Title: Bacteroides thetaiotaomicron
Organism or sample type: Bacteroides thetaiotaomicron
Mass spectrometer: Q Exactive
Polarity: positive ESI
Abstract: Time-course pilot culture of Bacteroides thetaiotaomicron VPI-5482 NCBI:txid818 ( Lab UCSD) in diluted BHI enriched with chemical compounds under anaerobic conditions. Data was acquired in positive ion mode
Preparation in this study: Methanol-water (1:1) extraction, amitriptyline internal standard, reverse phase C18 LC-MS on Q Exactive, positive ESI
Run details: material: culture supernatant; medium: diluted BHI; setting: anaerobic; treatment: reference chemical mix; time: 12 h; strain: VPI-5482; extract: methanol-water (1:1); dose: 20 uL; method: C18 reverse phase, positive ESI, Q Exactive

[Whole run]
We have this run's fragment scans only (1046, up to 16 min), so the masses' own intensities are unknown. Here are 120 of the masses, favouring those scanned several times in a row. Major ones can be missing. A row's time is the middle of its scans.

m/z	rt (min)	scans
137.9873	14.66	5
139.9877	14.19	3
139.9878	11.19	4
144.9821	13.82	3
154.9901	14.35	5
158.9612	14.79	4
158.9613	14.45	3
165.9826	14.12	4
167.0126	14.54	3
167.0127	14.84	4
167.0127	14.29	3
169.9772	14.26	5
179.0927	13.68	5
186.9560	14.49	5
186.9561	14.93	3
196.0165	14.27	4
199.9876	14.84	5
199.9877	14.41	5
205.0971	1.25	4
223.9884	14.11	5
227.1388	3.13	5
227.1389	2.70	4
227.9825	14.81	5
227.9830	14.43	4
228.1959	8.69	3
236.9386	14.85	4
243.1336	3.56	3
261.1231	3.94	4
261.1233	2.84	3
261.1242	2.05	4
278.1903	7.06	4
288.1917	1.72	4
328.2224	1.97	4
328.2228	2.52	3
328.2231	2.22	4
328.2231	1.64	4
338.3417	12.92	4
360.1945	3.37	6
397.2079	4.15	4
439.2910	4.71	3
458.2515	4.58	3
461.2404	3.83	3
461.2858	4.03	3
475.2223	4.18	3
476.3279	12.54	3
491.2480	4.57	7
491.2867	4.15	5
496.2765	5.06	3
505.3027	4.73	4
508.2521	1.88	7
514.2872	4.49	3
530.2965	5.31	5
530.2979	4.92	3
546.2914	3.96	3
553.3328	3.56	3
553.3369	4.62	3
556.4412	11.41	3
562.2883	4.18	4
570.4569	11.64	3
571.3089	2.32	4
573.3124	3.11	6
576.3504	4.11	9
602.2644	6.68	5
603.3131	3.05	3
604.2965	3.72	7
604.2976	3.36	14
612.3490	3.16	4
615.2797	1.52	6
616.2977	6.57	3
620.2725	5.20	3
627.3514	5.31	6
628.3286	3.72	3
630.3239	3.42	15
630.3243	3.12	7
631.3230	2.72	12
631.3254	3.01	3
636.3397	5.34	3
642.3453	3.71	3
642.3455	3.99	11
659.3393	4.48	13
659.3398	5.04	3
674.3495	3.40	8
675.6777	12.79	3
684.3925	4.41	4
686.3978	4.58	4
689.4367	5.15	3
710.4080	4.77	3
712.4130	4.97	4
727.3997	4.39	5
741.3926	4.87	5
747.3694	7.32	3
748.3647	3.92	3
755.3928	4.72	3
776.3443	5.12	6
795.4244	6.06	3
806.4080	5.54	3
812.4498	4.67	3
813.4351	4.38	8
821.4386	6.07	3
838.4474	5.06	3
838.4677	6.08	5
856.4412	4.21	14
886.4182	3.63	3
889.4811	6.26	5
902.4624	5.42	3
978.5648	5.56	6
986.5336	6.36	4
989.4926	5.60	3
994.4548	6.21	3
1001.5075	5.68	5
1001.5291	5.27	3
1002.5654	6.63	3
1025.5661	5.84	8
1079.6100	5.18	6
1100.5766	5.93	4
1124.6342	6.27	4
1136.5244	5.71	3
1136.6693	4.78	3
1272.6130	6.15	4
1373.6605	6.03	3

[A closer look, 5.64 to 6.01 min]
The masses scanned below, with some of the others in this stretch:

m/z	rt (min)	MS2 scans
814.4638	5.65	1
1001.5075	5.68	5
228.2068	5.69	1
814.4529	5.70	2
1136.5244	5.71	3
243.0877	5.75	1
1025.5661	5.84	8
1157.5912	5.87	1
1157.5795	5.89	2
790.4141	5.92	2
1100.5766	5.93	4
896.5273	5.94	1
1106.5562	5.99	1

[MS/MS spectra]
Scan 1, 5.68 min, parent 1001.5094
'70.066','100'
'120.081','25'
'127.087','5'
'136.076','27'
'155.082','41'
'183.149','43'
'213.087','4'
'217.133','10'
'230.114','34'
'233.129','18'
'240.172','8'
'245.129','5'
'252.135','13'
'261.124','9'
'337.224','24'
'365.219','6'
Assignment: [M+H]+ of C50H68N10O12; a weak lead is CCC(C)C(NC(=O)C1CCCN1C(=O)CNC(=O)C1CCCN1C(=O)C(Cc1ccccc1)NC(=O)C1CCCN1C(=O)C(N)Cc1ccc(O)cc1)C(=O)N1CCCC1C(=O)NC(CC(N)=O)C(=O)O or something close to it. Confidence 0.51.
Chance of each structure for C50H68N10O12 [M+H]+:
- CCC(C)C(NC(=O)C1CCCN1C(=O)CNC(=O)C1CCCN1C(=O)C(Cc1ccccc1)NC(=O)C1CCCN1C(=O)C(N)Cc1ccc(O)cc1)C(=O)N1CCCC1C(=O)NC(CC(N)=O)C(=O)O, p=41%
- none of these, p=59%
Assigned peaks:
- 70.066 = C4H8N+
- 120.081 = C8H10N+
- 127.087 = C6H11N2O+
- 136.076 = C8H10NO+
- 155.082 = C7H11N2O2+
- 183.149 = C10H19N2O+
- 213.087 = C9H13N2O4+
- 217.133 = C13H17N2O+
- 230.114 = C9H16N3O4+
- 233.129 = C13H17N2O2+
- 240.172 = C12H22N3O2+
- 245.129 = C14H17N2O2+
- 252.135 = C12H18N3O3+
- 261.124 = C14H17N2O3+

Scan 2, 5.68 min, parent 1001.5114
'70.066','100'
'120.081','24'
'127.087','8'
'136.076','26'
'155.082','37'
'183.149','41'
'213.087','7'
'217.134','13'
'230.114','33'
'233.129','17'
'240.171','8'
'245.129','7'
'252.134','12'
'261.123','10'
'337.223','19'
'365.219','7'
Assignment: [M+H]+ of C50H68N10O12; a weak lead is CCC(C)C(NC(=O)C1CCCN1C(=O)CNC(=O)C1CCCN1C(=O)C(Cc1ccccc1)NC(=O)C1CCCN1C(=O)C(N)Cc1ccc(O)cc1)C(=O)N1CCCC1C(=O)NC(CC(N)=O)C(=O)O or something close to it. Confidence 0.51.
Chance of each structure for C50H68N10O12 [M+H]+:
- CCC(C)C(NC(=O)C1CCCN1C(=O)CNC(=O)C1CCCN1C(=O)C(Cc1ccccc1)NC(=O)C1CCCN1C(=O)C(N)Cc1ccc(O)cc1)C(=O)N1CCCC1C(=O)NC(CC(N)=O)C(=O)O, p=41%
- none of these, p=59%
Assigned peaks:
- 70.066 = C4H8N+
- 120.081 = C8H10N+
- 127.087 = C6H11N2O+
- 136.076 = C8H10NO+
- 155.082 = C7H11N2O2+
- 183.149 = C10H19N2O+
- 213.087 = C9H13N2O4+
- 217.134 = C13H17N2O+
- 230.114 = C9H16N3O4+
- 233.129 = C13H17N2O2+
- 240.171 = C12H22N3O2+
- 245.129 = C14H17N2O2+
- 252.134 = C12H18N3O3+
- 261.123 = C14H17N2O3+

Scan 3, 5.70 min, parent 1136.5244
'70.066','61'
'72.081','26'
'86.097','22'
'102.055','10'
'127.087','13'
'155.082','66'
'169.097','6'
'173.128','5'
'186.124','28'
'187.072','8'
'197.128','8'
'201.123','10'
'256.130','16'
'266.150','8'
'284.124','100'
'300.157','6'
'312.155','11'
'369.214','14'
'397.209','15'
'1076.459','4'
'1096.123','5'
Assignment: By mass alone: 155.082 C7H11N2O2+, 127.087 C6H11N2O+, 102.055 C4H8NO2+, 86.097 C5H12N+, 72.081 C4H10N+, 70.066 C4H8N+. Formula: undetermined. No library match.

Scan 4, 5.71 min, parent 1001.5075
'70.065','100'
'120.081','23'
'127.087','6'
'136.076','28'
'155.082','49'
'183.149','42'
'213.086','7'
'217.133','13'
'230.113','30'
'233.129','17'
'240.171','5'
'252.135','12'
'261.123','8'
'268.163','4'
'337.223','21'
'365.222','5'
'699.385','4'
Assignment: [M+H]+ of C50H68N10O12; a weak lead is CCC(C)C(NC(=O)C1CCCN1C(=O)CNC(=O)C1CCCN1C(=O)C(Cc1ccccc1)NC(=O)C1CCCN1C(=O)C(N)Cc1ccc(O)cc1)C(=O)N1CCCC1C(=O)NC(CC(N)=O)C(=O)O or something close to it. Confidence 0.51.
Chance of each structure for C50H68N10O12 [M+H]+:
- CCC(C)C(NC(=O)C1CCCN1C(=O)CNC(=O)C1CCCN1C(=O)C(Cc1ccccc1)NC(=O)C1CCCN1C(=O)C(N)Cc1ccc(O)cc1)C(=O)N1CCCC1C(=O)NC(CC(N)=O)C(=O)O, p=41%
- none of these, p=59%
Assigned peaks:
- 70.065 = C4H8N+
- 120.081 = C8H10N+
- 127.087 = C6H11N2O+
- 136.076 = C8H10NO+
- 155.082 = C7H11N2O2+
- 183.149 = C10H19N2O+
- 213.086 = C9H13N2O4+
- 217.133 = C13H17N2O+
- 230.113 = C9H16N3O4+
- 233.129 = C13H17N2O2+
- 240.171 = C12H22N3O2+
- 252.135 = C12H18N3O3+
- 261.123 = C14H17N2O3+

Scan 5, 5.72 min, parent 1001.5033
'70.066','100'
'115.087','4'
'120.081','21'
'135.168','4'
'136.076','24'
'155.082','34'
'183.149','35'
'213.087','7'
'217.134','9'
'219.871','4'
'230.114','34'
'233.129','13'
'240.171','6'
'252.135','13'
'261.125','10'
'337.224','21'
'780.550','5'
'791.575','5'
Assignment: [M+H]+ of C50H68N10O12; a weak lead is CCC(C)C(NC(=O)C1CCCN1C(=O)CNC(=O)C1CCCN1C(=O)C(Cc1ccccc1)NC(=O)C1CCCN1C(=O)C(N)Cc1ccc(O)cc1)C(=O)N1CCCC1C(=O)NC(CC(N)=O)C(=O)O or something close to it. Confidence 0.51.
Chance of each structure for C50H68N10O12 [M+H]+:
- CCC(C)C(NC(=O)C1CCCN1C(=O)CNC(=O)C1CCCN1C(=O)C(Cc1ccccc1)NC(=O)C1CCCN1C(=O)C(N)Cc1ccc(O)cc1)C(=O)N1CCCC1C(=O)NC(CC(N)=O)C(=O)O, p=41%
- none of these, p=59%
Assigned peaks:
- 70.066 = C4H8N+
- 115.087 = C5H11N2O+
- 120.081 = C8H10N+
- 136.076 = C8H10NO+
- 155.082 = C7H11N2O2+
- 183.149 = C10H19N2O+
- 213.087 = C9H13N2O4+
- 217.134 = C13H17N2O+
- 233.129 = C13H17N2O2+
- 240.171 = C12H22N3O2+
- 252.135 = C12H18N3O3+
- 261.125 = C14H17N2O3+
- 337.224 = C17H29N4O3+

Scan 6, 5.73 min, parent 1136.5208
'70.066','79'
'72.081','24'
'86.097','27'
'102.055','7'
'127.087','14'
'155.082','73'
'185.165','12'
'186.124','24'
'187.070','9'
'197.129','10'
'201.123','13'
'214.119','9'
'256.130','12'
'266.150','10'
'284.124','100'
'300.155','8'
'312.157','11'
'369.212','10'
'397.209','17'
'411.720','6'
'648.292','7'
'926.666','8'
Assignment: By mass alone: 155.082 C7H11N2O2+, 127.087 C6H11N2O+, 102.055 C4H8NO2+, 86.097 C5H12N+, 72.081 C4H10N+, 70.066 C4H8N+. Formula: undetermined. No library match.

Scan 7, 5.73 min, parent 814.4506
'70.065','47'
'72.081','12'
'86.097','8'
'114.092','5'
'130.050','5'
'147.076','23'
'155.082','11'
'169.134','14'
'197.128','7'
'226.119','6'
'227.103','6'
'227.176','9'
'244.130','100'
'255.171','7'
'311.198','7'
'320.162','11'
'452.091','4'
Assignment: Best ion formula, uncertain: C37H64N7O13+. Confidence 0.80.
Assigned peaks:
- 70.065 = C4H8N+
- 72.081 = C4H10N+
- 86.097 = C5H12N+
- 114.092 = C6H12NO+
- 130.050 = C5H8NO3+
- 147.076 = C5H11N2O3+
- 155.082 = C7H11N2O2+
- 169.134 = C9H17N2O+
- 197.128 = C10H17N2O2+
- 226.119 = C10H16N3O3+
- 227.176 = C12H23N2O2+
- 255.171 = C13H23N2O3+
- 452.091 = C13H18N5O13+

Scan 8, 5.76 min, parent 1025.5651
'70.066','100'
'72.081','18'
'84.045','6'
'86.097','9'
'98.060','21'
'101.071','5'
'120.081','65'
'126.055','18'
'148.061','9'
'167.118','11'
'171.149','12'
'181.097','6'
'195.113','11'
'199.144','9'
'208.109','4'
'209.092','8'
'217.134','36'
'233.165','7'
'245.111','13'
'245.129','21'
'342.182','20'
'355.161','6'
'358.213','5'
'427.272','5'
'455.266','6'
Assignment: Best ion formula, uncertain: C50H77N10O13+. Confidence 0.75.
Assigned peaks:
- 70.066 = C4H8N+
- 72.081 = C4H10N+
- 84.045 = C4H6NO+
- 86.097 = C5H12N+
- 98.060 = C5H8NO+
- 101.071 = C4H9N2O+
- 120.081 = C8H10N+
- 126.055 = C6H8NO2+
- 148.061 = C5H10NO4+
- 167.118 = C9H15N2O+
- 171.149 = C9H19N2O+
- 181.097 = C9H13N2O2+
- 195.113 = C10H15N2O2+
- 199.144 = C10H19N2O2+
- 208.109 = C10H14N3O2+
- 209.092 = C10H13N2O3+
- 217.134 = C13H17N2O+
- 233.165 = C14H21N2O+
- 245.129 = C14H17N2O2+
- 342.182 = C19H24N3O3+
- 358.213 = C20H28N3O3+
- 427.272 = C24H35N4O3+

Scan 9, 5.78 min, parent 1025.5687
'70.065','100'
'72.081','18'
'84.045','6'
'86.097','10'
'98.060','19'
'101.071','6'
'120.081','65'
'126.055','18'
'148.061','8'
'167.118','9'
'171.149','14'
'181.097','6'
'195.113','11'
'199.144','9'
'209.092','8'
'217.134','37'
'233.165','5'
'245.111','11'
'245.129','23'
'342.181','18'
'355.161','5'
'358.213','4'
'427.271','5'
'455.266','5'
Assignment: Best ion formula, uncertain: C50H77N10O13+. Confidence 0.75.
Assigned peaks:
- 70.065 = C4H8N+
- 72.081 = C4H10N+
- 84.045 = C4H6NO+
- 86.097 = C5H12N+
- 98.060 = C5H8NO+
- 101.071 = C4H9N2O+
- 120.081 = C8H10N+
- 126.055 = C6H8NO2+
- 148.061 = C5H10NO4+
- 167.118 = C9H15N2O+
- 171.149 = C9H19N2O+
- 181.097 = C9H13N2O2+
- 195.113 = C10H15N2O2+
- 199.144 = C10H19N2O2+
- 209.092 = C10H13N2O3+
- 217.134 = C13H17N2O+
- 233.165 = C14H21N2O+
- 245.129 = C14H17N2O2+
- 342.181 = C19H24N3O3+
- 358.213 = C20H28N3O3+

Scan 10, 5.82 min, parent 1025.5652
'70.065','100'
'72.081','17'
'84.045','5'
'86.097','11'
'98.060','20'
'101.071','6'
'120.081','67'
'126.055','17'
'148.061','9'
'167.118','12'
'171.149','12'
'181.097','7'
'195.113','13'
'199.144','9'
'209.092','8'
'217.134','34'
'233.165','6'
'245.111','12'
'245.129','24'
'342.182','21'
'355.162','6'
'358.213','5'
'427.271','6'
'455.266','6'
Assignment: Best ion formula, uncertain: C50H77N10O13+. Confidence 0.75.
Assigned peaks:
- 70.065 = C4H8N+
- 72.081 = C4H10N+
- 84.045 = C4H6NO+
- 86.097 = C5H12N+
- 98.060 = C5H8NO+
- 101.071 = C4H9N2O+
- 120.081 = C8H10N+
- 126.055 = C6H8NO2+
- 148.061 = C5H10NO4+
- 167.118 = C9H15N2O+
- 171.149 = C9H19N2O+
- 181.097 = C9H13N2O2+
- 195.113 = C10H15N2O2+
- 199.144 = C10H19N2O2+
- 209.092 = C10H13N2O3+
- 217.134 = C13H17N2O+
- 233.165 = C14H21N2O+
- 245.129 = C14H17N2O2+
- 342.182 = C19H24N3O3+
- 358.213 = C20H28N3O3+

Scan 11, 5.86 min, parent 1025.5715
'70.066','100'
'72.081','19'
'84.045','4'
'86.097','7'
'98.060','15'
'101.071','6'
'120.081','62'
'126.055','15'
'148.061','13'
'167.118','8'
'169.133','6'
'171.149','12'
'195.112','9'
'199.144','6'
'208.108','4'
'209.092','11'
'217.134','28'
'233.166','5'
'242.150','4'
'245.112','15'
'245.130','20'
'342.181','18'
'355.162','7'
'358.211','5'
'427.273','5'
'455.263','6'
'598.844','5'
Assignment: Ion C50H77N10O13+, likely [M+H]+ of C50H76N10O13; structure open. Confidence 0.75.
Assigned peaks:
- 70.066 = C4H8N+
- 72.081 = C4H10N+
- 84.045 = C4H6NO+
- 86.097 = C5H12N+
- 98.060 = C5H8NO+
- 101.071 = C4H9N2O+
- 120.081 = C8H10N+
- 126.055 = C6H8NO2+
- 167.118 = C9H15N2O+
- 169.133 = C9H17N2O+
- 171.149 = C9H19N2O+
- 195.112 = C10H15N2O2+
- 199.144 = C10H19N2O2+
- 208.108 = C10H14N3O2+
- 209.092 = C10H13N2O3+
- 217.134 = C13H17N2O+
- 233.166 = C14H21N2O+
- 242.150 = C11H20N3O3+
- 245.130 = C14H17N2O2+
- 342.181 = C19H24N3O3+
- 358.211 = C16H24N9O+

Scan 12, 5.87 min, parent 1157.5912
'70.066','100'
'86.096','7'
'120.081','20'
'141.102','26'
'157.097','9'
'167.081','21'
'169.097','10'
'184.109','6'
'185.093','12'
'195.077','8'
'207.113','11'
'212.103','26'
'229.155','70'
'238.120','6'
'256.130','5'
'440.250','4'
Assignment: Best ion formula, uncertain: C53H81N12O17+. Confidence 0.63.
Assigned peaks:
- 70.066 = C4H8N+
- 86.096 = C5H12N+
- 120.081 = C8H10N+
- 141.102 = C7H13N2O+
- 157.097 = C7H13N2O2+
- 167.081 = C8H11N2O2+
- 169.097 = C8H13N2O2+
- 184.109 = C8H14N3O2+
- 185.093 = C8H13N2O3+
- 195.077 = C9H11N2O3+
- 207.113 = C11H15N2O2+
- 212.103 = C9H14N3O3+
- 229.155 = C11H21N2O3+

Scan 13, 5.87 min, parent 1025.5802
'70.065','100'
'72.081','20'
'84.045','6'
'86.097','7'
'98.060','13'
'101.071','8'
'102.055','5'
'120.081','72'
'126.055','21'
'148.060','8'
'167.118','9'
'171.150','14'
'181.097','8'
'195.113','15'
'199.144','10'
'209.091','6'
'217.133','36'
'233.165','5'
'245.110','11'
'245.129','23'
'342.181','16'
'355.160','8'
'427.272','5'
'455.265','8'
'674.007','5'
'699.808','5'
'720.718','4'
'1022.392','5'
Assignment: By mass alone: 171.150 C9H19N2O+, 167.118 C9H15N2O+, 126.055 C6H8NO2+, 120.081 C8H10N+, 101.071 C4H9N2O+, 98.060 C5H8NO+, 86.097 C5H12N+, 84.045 C4H6NO+, 72.081 C4H10N+, 70.065 C4H8N+. Formula: undetermined. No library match.

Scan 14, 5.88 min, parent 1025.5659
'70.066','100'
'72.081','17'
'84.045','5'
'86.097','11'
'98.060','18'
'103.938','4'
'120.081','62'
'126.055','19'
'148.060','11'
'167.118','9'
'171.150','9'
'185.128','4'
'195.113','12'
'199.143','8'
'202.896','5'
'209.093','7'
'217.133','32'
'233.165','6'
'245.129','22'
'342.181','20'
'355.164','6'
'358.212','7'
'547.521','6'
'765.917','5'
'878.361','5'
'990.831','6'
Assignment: Ion C50H77N10O13+, likely [M+H]+ of C50H76N10O13; structure open. Confidence 0.74.
Assigned peaks:
- 70.066 = C4H8N+
- 72.081 = C4H10N+
- 84.045 = C4H6NO+
- 86.097 = C5H12N+
- 98.060 = C5H8NO+
- 120.081 = C8H10N+
- 126.055 = C6H8NO2+
- 148.060 = C5H10NO4+
- 167.118 = C9H15N2O+
- 171.150 = C9H19N2O+
- 185.128 = C9H17N2O2+
- 195.113 = C10H15N2O2+
- 209.093 = C10H13N2O3+
- 217.133 = C13H17N2O+
- 233.165 = C14H21N2O+
- 245.129 = C14H17N2O2+
- 342.181 = C19H24N3O3+
- 355.164 = C16H19N8O2+
- 358.212 = C20H28N3O3+

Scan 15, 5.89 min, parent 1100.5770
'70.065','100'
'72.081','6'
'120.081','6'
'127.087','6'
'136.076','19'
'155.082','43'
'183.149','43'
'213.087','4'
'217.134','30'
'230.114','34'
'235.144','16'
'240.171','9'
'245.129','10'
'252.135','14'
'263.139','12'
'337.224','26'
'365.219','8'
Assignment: [M+H]+ of C55H77N11O13; a weak lead is CCC(C)C(NC(=O)C1CCCN1C(=O)CNC(=O)C1CCCN1C(=O)C(Cc1ccccc1)NC(=O)C1CCCN1C(=O)C(Cc1ccc(O)cc1)NC(=O)C(N)C(C)C)C(=O)N1CCCC1C(=O)NC(CC(N)=O)C(=O)O or something close to it. Confidence 0.56. Likely class: Carboxylic acids and derivatives.
Assigned peaks:
- 70.065 = C4H8N+
- 72.081 = C4H10N+
- 120.081 = C8H10N+
- 127.087 = C6H11N2O+
- 136.076 = C8H10NO+
- 155.082 = C7H11N2O2+
- 183.149 = C10H19N2O+
- 213.087 = C9H13N2O4+
- 217.134 = C13H17N2O+
- 230.114 = C9H16N3O4+
- 235.144 = C13H19N2O2+
- 240.171 = C12H22N3O2+
- 245.129 = C14H17N2O2+
- 252.135 = C12H18N3O3+
- 263.139 = C14H19N2O3+

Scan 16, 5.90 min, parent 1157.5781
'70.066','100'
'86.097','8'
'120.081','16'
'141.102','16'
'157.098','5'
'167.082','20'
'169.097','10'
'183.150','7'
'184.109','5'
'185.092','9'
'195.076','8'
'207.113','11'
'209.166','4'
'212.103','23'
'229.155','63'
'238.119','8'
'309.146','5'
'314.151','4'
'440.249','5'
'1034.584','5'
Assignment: Best ion formula, uncertain: C53H81N12O17+. Confidence 0.63.
Assigned peaks:
- 70.066 = C4H8N+
- 86.097 = C5H12N+
- 120.081 = C8H10N+
- 141.102 = C7H13N2O+
- 157.098 = C7H13N2O2+
- 167.082 = C8H11N2O2+
- 169.097 = C8H13N2O2+
- 183.150 = C10H19N2O+
- 184.109 = C8H14N3O2+
- 185.092 = C8H13N2O3+
- 195.076 = C9H11N2O3+
- 207.113 = C11H15N2O2+
- 212.103 = C9H14N3O3+
- 229.155 = C11H21N2O3+
- 238.119 = C11H16N3O3+
- 314.151 = C17H20N3O3+

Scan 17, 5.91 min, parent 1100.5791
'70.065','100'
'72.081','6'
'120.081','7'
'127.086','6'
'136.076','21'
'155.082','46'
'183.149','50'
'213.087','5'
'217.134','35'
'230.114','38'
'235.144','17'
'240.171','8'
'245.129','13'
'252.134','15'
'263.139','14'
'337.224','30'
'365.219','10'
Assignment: [M+H]+ of C55H77N11O13; a weak lead is CCC(C)C(NC(=O)C1CCCN1C(=O)CNC(=O)C1CCCN1C(=O)C(Cc1ccccc1)NC(=O)C1CCCN1C(=O)C(Cc1ccc(O)cc1)NC(=O)C(N)C(C)C)C(=O)N1CCCC1C(=O)NC(CC(N)=O)C(=O)O or something close to it. Confidence 0.56. Likely class: Carboxylic acids and derivatives.
Assigned peaks:
- 70.065 = C4H8N+
- 72.081 = C4H10N+
- 120.081 = C8H10N+
- 127.086 = C6H11N2O+
- 136.076 = C8H10NO+
- 155.082 = C7H11N2O2+
- 183.149 = C10H19N2O+
- 213.087 = C9H13N2O4+
- 217.134 = C13H17N2O+
- 230.114 = C9H16N3O4+
- 235.144 = C13H19N2O2+
- 240.171 = C12H22N3O2+
- 245.129 = C14H17N2O2+
- 252.134 = C12H18N3O3+
- 263.139 = C14H19N2O3+

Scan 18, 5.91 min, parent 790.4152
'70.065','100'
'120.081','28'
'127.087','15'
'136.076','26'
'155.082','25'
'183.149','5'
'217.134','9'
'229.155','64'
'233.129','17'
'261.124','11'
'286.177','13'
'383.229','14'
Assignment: [M+H]+ of C41H55N7O9; a weak lead is CCC(C)C(NC(=O)C1CCCN1C(=O)CNC(=O)C1CCCN1C(=O)C(Cc1ccccc1)NC(=O)C1CCCN1C(=O)C(N)Cc1ccc(O)cc1)C(=O)O or something close to it. Confidence 0.70.
Assigned peaks:
- 70.065 = C4H8N+
- 120.081 = C8H10N+
- 127.087 = C6H11N2O+
- 136.076 = C8H10NO+
- 155.082 = C7H11N2O2+
- 183.149 = C10H19N2O+
- 217.134 = C13H17N2O+
- 229.155 = C11H21N2O3+
- 233.129 = C13H17N2O2+
- 261.124 = C14H17N2O3+

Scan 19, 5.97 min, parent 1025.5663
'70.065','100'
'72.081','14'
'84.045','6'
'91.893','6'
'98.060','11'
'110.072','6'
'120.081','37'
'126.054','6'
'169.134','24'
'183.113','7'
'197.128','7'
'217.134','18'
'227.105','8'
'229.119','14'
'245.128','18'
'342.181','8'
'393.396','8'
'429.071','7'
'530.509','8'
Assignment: Best ion formula, uncertain: C50H77N10O13+. Confidence 0.75.
Assigned peaks:
- 70.065 = C4H8N+
- 72.081 = C4H10N+
- 84.045 = C4H6NO+
- 98.060 = C5H8NO+
- 110.072 = C5H8N3+
- 120.081 = C8H10N+
- 126.054 = C6H8NO2+
- 169.134 = C9H17N2O+
- 183.113 = C9H15N2O2+
- 197.128 = C10H17N2O2+
- 217.134 = C13H17N2O+
- 227.105 = C11H11N6+
- 245.128 = C14H17N2O2+
- 342.181 = C19H24N3O3+
- 393.396 = C24H49N4+

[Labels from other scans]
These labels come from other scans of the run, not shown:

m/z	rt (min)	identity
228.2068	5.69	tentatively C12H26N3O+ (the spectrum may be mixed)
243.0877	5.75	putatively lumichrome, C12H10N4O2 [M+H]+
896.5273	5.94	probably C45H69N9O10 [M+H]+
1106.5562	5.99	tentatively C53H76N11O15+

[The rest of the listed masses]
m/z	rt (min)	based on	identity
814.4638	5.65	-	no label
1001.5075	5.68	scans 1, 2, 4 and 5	tentatively CCC(C)C(NC(=O)C1CCCN1C(=O)CNC(=O)C1CCCN1C(=O)C(Cc1ccccc1)NC(=O)C1CCCN1C(=O)C(N)Cc1ccc(O)cc1)C(=O)N1CCCC1C(=O)NC(CC(N)=O)C(=O)O or an isomer, C50H68N10O12 [M+H]+
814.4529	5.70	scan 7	tentatively C37H64N7O13+
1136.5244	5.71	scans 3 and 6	no label
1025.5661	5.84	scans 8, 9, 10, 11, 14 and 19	probably C50H76N10O13 [M+H]+
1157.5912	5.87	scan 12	tentatively C53H81N12O17+
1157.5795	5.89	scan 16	tentatively C53H81N12O17+
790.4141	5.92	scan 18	tentatively CCC(C)C(NC(=O)C1CCCN1C(=O)CNC(=O)C1CCCN1C(=O)C(Cc1ccccc1)NC(=O)C1CCCN1C(=O)C(N)Cc1ccc(O)cc1)C(=O)O or an isomer, C41H55N7O9 [M+H]+
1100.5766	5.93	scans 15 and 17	tentatively CCC(C)C(NC(=O)C1CCCN1C(=O)CNC(=O)C1CCCN1C(=O)C(Cc1ccccc1)NC(=O)C1CCCN1C(=O)C(Cc1ccc(O)cc1)NC(=O)C(N)C(C)C)C(=O)N1CCCC1C(=O)NC(CC(N)=O)C(=O)O or an isomer, C55H77N11O13 [M+H]+